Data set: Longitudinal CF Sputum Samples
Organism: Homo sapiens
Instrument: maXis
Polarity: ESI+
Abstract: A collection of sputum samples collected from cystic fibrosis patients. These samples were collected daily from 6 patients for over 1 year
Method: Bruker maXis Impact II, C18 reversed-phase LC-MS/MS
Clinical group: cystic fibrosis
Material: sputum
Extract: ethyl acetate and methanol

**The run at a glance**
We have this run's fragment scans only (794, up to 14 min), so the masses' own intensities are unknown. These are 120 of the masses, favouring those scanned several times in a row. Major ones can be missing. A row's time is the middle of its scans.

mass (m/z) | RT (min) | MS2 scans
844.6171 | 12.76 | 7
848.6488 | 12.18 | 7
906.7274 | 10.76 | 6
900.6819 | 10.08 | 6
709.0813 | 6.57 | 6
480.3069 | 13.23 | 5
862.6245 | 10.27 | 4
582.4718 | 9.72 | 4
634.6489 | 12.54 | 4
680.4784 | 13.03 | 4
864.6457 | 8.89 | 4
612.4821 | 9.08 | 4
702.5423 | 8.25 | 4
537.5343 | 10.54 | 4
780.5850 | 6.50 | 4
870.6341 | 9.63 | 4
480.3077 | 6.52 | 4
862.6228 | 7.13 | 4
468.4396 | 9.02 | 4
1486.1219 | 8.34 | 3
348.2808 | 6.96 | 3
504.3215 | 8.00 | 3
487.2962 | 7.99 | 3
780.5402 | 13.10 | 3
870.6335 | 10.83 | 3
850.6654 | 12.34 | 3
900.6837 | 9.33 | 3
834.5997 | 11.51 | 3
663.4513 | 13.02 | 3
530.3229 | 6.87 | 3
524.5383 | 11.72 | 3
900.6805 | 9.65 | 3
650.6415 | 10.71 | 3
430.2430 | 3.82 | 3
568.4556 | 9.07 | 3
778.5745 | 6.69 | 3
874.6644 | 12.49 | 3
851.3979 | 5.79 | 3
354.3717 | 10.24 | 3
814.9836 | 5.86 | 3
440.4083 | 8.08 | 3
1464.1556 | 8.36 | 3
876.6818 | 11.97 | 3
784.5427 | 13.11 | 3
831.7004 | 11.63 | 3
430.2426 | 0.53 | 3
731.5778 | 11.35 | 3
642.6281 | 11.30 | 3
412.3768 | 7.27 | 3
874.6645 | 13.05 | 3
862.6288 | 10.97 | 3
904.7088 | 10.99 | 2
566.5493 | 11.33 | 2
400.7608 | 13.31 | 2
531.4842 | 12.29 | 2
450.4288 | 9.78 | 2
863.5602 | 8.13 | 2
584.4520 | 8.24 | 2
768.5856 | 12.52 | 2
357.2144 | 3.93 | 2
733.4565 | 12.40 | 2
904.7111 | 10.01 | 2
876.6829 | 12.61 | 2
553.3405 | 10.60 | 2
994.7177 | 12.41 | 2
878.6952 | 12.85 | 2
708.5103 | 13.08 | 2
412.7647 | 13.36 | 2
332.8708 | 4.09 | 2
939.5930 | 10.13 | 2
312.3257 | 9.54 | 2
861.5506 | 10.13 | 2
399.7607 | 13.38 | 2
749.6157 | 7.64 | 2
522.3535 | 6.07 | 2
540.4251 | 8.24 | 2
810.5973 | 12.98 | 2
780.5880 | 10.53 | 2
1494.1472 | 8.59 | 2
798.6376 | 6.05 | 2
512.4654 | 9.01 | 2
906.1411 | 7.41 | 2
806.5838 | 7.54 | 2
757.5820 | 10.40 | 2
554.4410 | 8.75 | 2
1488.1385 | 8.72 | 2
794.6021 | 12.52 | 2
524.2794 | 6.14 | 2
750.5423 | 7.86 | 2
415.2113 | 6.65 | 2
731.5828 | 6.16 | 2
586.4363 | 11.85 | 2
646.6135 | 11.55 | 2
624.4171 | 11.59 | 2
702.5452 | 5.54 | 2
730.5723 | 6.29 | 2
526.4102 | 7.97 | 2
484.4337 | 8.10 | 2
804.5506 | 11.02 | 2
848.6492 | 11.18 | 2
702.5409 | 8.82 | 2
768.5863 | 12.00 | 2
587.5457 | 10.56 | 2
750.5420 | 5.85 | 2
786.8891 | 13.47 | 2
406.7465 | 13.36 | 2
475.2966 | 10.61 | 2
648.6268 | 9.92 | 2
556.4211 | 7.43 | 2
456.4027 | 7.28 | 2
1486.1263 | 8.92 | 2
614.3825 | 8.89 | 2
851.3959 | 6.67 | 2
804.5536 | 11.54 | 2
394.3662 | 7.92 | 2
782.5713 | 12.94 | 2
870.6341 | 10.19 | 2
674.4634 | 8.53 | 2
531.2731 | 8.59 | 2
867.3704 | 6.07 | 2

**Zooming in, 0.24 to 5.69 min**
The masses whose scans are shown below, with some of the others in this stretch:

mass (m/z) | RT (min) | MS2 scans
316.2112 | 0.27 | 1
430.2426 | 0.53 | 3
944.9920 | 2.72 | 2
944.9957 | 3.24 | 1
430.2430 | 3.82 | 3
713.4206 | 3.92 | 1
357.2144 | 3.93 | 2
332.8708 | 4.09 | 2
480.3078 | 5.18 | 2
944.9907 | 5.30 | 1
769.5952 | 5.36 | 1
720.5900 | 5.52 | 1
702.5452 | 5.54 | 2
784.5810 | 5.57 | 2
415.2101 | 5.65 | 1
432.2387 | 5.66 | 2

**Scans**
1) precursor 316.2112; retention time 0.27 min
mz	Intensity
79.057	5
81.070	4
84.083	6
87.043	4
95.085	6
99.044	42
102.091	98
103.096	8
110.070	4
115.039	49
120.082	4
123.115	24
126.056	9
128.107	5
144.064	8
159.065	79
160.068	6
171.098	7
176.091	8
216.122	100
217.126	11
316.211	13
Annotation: [M+H]+ of C16H29NO5; best candidate, uncertain: COC(=O)CCC(=O)OCCN1C(C)(C)CC(O)CC1(C)C.
Peak formulas, by exact mass:
81.070 = C6H9+
95.085 = C7H11+
99.044 = C5H7O2+
102.091 = C5H12NO+
115.039 = C5H7O3+
123.115 = C9H15+ (C7H15NO5 lost)
126.056 = C6H8NO2+ (C10H22O3 lost)
128.107 = C7H14NO+ (C9H16O4 lost)
144.064 = C6H10NO3+ (C10H20O2 lost)
159.065 = C7H11O4+ (C9H19NO lost)
176.091 = C7H14NO4+ (C9H16O lost)
216.122 = C10H18NO4+ (C6H12O lost)
316.211 = precursor
Possible structures for C16H29NO5 [M+H]+ (probability):
0.59 COC(=O)CCC(=O)OCCN1C(C)(C)CC(O)CC1(C)C
0.41 something else

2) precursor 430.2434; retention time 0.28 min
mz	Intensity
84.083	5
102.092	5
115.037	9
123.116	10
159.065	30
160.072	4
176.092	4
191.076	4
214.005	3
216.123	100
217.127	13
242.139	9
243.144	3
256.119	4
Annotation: [M+H]+ of C21H35NO8; a weak lead is COC(=O)CCC(=O)OCCN1C(C)(C)CC(OC(=O)CCC(=O)OC)CC1(C)C or something close to it. Class: Carboxylic acids and derivatives.
Peak formulas, by exact mass:
102.092 = C5H12NO+
123.116 = C9H15+
159.065 = C7H11O4+
216.123 = C10H18NO4+
242.139 = C12H20NO4+ (C9H16O4 lost)
Possible structures for C21H35NO8 [M+H]+ (probability):
0.46 COC(=O)CCC(=O)OCCN1C(C)(C)CC(OC(=O)CCC(=O)OC)CC1(C)C
0.54 something else

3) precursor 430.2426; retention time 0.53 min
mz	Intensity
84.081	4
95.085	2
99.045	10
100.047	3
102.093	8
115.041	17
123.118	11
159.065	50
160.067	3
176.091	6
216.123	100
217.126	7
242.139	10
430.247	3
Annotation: [M+H]+ of C21H35NO8; a weak lead is COC(=O)CCC(=O)OCCN1C(C)(C)CC(OC(=O)CCC(=O)OC)CC1(C)C or something close to it. Class: Carboxylic acids and derivatives.
Peak formulas, by exact mass:
99.045 = C5H7O2+
123.118 = C9H15+
159.065 = C7H11O4+
176.091 = C7H14NO4+
216.123 = C10H18NO4+
242.139 = C12H20NO4+ (C9H16O4 lost)
430.247 = precursor
Possible structures for C21H35NO8 [M+H]+ (probability):
0.46 COC(=O)CCC(=O)OCCN1C(C)(C)CC(OC(=O)CCC(=O)OC)CC1(C)C
0.54 something else

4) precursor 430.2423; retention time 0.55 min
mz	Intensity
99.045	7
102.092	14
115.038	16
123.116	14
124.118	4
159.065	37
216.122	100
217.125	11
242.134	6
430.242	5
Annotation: [M+H]+ of C21H35NO8; a weak lead is COC(=O)CCC(=O)OCCN1C(C)(C)CC(OC(=O)CCC(=O)OC)CC1(C)C or something close to it. Class: Carboxylic acids and derivatives.
Peak formulas, by exact mass:
99.045 = C5H7O2+
102.092 = C5H12NO+
115.038 = C5H7O3+
123.116 = C9H15+
159.065 = C7H11O4+
216.122 = C10H18NO4+
430.242 = precursor
Possible structures for C21H35NO8 [M+H]+ (probability):
0.46 COC(=O)CCC(=O)OCCN1C(C)(C)CC(OC(=O)CCC(=O)OC)CC1(C)C
0.54 something else

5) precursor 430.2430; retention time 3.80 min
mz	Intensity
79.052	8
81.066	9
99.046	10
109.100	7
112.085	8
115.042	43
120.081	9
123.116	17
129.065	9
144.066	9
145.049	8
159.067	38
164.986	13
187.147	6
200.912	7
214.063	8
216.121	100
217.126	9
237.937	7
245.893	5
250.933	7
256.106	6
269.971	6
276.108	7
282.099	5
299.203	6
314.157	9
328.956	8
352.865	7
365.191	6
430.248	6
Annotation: Tentative composition C21H36NO8+.
Peak formulas, by exact mass:
109.100 = C8H13+
120.081 = C8H10N+
123.116 = C9H15+
144.066 = C6H10NO3+
145.049 = C6H9O4+
187.147 = C14H19+
216.121 = C10H18NO4+
276.108 = C11H18NO7+ (C10H18O lost)
314.157 = C15H24NO6+ (C6H12O2 lost)

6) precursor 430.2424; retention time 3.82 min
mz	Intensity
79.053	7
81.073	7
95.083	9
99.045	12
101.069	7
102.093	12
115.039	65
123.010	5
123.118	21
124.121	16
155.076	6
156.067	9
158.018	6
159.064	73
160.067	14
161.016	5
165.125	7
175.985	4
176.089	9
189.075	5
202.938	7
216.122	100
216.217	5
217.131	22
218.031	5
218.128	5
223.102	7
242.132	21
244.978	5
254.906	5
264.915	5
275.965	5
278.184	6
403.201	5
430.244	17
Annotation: [M+H]+ of C21H35NO8; a weak lead is COC(=O)CCC(=O)OCCN1C(C)(C)CC(OC(=O)CCC(=O)OC)CC1(C)C or something close to it.
Peak formulas, by exact mass:
79.053 = C6H7+
99.045 = C5H7O2+
115.039 = C5H7O3+
123.118 = C9H15+
156.067 = C7H10NO3+
159.064 = C7H11O4+
189.075 = C8H13O5+
216.122 = C10H18NO4+
430.244 = precursor
Possible structures for C21H35NO8 [M+H]+ (probability):
0.48 COC(=O)CCC(=O)OCCN1C(C)(C)CC(OC(=O)CCC(=O)OC)CC1(C)C
0.52 something else

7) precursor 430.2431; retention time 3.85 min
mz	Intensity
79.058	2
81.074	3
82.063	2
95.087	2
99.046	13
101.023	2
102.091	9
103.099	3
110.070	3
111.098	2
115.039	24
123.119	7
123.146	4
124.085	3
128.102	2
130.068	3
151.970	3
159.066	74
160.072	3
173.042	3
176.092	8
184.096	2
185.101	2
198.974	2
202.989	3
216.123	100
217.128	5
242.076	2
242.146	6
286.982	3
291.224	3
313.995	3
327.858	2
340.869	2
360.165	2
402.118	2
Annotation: [M+H]+ of C21H35NO8; a weak lead is COC(=O)CCC(=O)OCCN1C(C)(C)CC(OC(=O)CCC(=O)OC)CC1(C)C or something close to it.
Peak formulas, by exact mass:
102.091 = C5H12NO+
115.039 = C5H7O3+
159.066 = C7H11O4+
176.092 = C7H14NO4+
216.123 = C10H18NO4+
Possible structures for C21H35NO8 [M+H]+ (probability):
0.48 COC(=O)CCC(=O)OCCN1C(C)(C)CC(OC(=O)CCC(=O)OC)CC1(C)C
0.52 something else

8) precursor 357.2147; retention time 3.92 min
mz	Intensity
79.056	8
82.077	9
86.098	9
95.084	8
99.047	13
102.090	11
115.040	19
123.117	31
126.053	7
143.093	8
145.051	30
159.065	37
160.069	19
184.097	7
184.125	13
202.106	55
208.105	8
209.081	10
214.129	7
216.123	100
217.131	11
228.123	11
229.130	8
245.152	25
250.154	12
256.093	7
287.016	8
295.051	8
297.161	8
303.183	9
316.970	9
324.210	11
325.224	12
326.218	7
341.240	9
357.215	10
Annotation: Likely magnesium adduct ion: MgC17H34N2O2Cl+.

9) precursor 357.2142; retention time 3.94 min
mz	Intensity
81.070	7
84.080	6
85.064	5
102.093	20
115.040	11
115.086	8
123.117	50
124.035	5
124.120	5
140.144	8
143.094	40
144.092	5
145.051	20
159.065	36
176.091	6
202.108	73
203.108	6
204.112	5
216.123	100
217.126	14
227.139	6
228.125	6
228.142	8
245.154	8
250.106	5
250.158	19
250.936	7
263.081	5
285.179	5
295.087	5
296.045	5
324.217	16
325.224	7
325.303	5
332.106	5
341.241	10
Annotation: Likely magnesium adduct ion: MgC17H34N2O2Cl+.

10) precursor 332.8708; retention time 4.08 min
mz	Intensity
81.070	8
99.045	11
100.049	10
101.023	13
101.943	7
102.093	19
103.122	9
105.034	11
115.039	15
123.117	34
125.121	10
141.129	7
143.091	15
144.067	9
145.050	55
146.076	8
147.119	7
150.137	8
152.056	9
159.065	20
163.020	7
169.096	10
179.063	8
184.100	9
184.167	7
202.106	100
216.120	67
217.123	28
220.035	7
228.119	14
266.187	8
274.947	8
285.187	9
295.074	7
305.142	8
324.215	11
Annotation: Fragments with one fitting formula: 123.117 C9H15+, 115.039 C5H7O3+, 103.122 C5H15N2+, 100.049 C3H6N3O+, 99.045 C5H7O2+, 81.070 C6H9+. No confident formula. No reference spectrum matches.

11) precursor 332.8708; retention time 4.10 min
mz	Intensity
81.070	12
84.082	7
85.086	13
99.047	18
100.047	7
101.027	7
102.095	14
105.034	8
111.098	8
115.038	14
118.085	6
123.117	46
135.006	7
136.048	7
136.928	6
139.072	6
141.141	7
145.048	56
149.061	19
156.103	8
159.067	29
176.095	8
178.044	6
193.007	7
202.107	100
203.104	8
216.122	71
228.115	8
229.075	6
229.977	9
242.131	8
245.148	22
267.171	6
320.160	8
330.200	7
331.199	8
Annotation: Fragments with one fitting formula: 123.117 C9H15+, 118.085 C5H12NO2+, 84.082 C5H10N+, 81.070 C6H9+. No confident formula. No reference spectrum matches.

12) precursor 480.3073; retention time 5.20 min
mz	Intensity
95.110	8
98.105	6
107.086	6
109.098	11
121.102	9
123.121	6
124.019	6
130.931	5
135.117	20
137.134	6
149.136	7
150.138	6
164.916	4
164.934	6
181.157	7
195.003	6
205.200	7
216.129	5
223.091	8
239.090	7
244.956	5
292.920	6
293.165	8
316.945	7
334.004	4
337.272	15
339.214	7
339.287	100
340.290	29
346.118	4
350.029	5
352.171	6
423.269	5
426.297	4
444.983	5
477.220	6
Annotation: [M+H]+ of LPE 18:1, C23H46NO7P (rule-based lipid annotation).
Peak formulas, by exact mass:
107.086 = C8H11+
121.102 = C9H13+
135.117 = C10H15+
181.157 = C12H21O+
337.272 = C21H37O3+
339.287 = C21H39O3+ (C2H8NO4P lost)
426.297 = C20H45NO6P+ (C3H2O lost)

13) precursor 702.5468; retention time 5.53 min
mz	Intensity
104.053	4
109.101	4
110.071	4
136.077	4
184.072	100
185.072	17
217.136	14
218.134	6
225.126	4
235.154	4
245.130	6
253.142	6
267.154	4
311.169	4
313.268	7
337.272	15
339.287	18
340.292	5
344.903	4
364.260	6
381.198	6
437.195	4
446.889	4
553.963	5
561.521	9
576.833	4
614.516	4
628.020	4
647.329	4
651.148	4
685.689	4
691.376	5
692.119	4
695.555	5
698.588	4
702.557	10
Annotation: Tentative composition C39H77NO7P+. Class: Glycerophospholipids. This scan alone may not settle the call.
Peak formulas, by exact mass:
253.142 = C14H21O4+
337.272 = C21H37O3+
339.287 = C21H39O3+
561.521 = C37H69O3+ (C2H8NO4P lost)
614.516 = C39H68NO4+

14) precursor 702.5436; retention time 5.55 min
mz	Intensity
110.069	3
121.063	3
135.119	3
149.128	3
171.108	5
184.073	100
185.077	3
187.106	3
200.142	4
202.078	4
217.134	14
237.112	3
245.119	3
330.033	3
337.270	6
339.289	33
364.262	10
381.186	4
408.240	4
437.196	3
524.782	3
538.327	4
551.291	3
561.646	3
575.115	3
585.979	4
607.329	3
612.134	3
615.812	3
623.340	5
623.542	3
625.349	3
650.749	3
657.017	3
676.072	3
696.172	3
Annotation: Tentative composition C39H77NO7P+. Class: Glycerophospholipids.
Peak formulas, by exact mass:
337.270 = C21H37O3+
339.289 = C21H39O3+

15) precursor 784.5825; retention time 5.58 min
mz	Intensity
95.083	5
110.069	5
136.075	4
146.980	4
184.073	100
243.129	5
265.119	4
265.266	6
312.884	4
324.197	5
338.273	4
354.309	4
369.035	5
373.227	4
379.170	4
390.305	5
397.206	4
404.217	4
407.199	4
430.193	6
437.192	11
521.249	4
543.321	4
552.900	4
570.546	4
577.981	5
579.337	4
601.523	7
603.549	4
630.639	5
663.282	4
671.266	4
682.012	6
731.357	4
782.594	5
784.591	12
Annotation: Likely the lipid PC 36:3 (C44H82NO8P, [M+H]+).
Peak formulas, by exact mass:
324.197 = C21H26NO2+
570.546 = C35H72NO4+
784.591 = precursor

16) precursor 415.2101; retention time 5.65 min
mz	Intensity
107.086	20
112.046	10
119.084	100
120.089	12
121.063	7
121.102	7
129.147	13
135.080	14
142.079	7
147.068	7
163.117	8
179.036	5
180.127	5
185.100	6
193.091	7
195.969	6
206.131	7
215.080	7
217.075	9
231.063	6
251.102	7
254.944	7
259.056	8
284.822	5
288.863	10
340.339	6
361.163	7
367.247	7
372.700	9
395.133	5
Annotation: C24H31O6+; most likely C24H30O6 as [M+H]+. No structure assigned.
Peak formulas, by exact mass:
107.086 = C8H11+
119.084 = C9H11+
121.102 = C9H13+
135.080 = C9H11O+
231.063 = C13H11O4+ (C11H20O2 lost)
361.163 = C20H25O6+ (C4H6 lost)
Possible structures for C24H30O6 [M+H]+ (probability):
0.14 Dimethyldibenzylidene sorbitol, Cc1ccc(C2OC3COC(c4ccc(C)c(C)c4)OC3C(C(O)CO)O2)cc1C
0.04 CCc1ccc(C2OC3COC(c4ccc(CC)cc4)OC3C(C(O)CO)O2)cc1
0.82 something else

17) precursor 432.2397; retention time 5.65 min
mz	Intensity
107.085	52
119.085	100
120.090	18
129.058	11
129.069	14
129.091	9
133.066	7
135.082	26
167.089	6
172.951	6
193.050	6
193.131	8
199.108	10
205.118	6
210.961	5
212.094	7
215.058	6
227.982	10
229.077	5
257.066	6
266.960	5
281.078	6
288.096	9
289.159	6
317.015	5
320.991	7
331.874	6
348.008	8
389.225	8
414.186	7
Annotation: Comes out with scan 16, and together they fit one molecule, C24H30O6, as [M+H]+ there and [M+NH4]+ here. So this ion is probably C24H34NO6+.
Peak formulas, by exact mass:
107.085 = C8H11+
119.085 = C9H11+
129.069 = C10H9+
129.091 = C7H13O2+
133.066 = C9H9O+
193.050 = C10H9O4+
289.159 = C21H21O+

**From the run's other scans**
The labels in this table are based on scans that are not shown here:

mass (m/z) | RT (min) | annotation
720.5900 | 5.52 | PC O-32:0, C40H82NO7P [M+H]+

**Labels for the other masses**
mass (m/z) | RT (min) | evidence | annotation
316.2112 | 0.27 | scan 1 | tentatively COC(=O)CCC(=O)OCCN1C(C)(C)CC(O)CC1(C)C, C16H29NO5 [M+H]+, usually a lab contaminant
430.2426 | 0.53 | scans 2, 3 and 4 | tentatively COC(=O)CCC(=O)OCCN1C(C)(C)CC(OC(=O)CCC(=O)OC)CC1(C)C or an isomer, C21H35NO8 [M+H]+, usually a lab contaminant
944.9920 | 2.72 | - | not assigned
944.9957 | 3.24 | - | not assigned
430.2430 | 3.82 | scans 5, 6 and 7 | tentatively COC(=O)CCC(=O)OCCN1C(C)(C)CC(OC(=O)CCC(=O)OC)CC1(C)C or an isomer, C21H35NO8 [M+H]+, usually a lab contaminant
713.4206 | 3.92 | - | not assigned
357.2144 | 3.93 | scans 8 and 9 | probably a magnesium adduct ion
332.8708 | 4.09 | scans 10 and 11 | not assigned
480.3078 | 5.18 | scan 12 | LPE 18:1, C23H46NO7P [M+H]+
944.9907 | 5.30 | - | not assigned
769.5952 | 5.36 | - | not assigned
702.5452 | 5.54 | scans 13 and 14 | tentatively C39H77NO7P+
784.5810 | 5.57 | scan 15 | likely PC 36:3, C44H82NO8P [M+H]+
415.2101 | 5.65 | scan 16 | probably C24H30O6 [M+H]+
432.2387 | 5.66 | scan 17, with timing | probably [M+NH4]+ of the molecule that gives 415.2101 (C24H30O6)

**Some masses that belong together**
- At 5.65 min, 2 masses probably come from one molecule, C24H30O6: 415.2101 [M+H]+ and 432.2387 [M+NH4]+.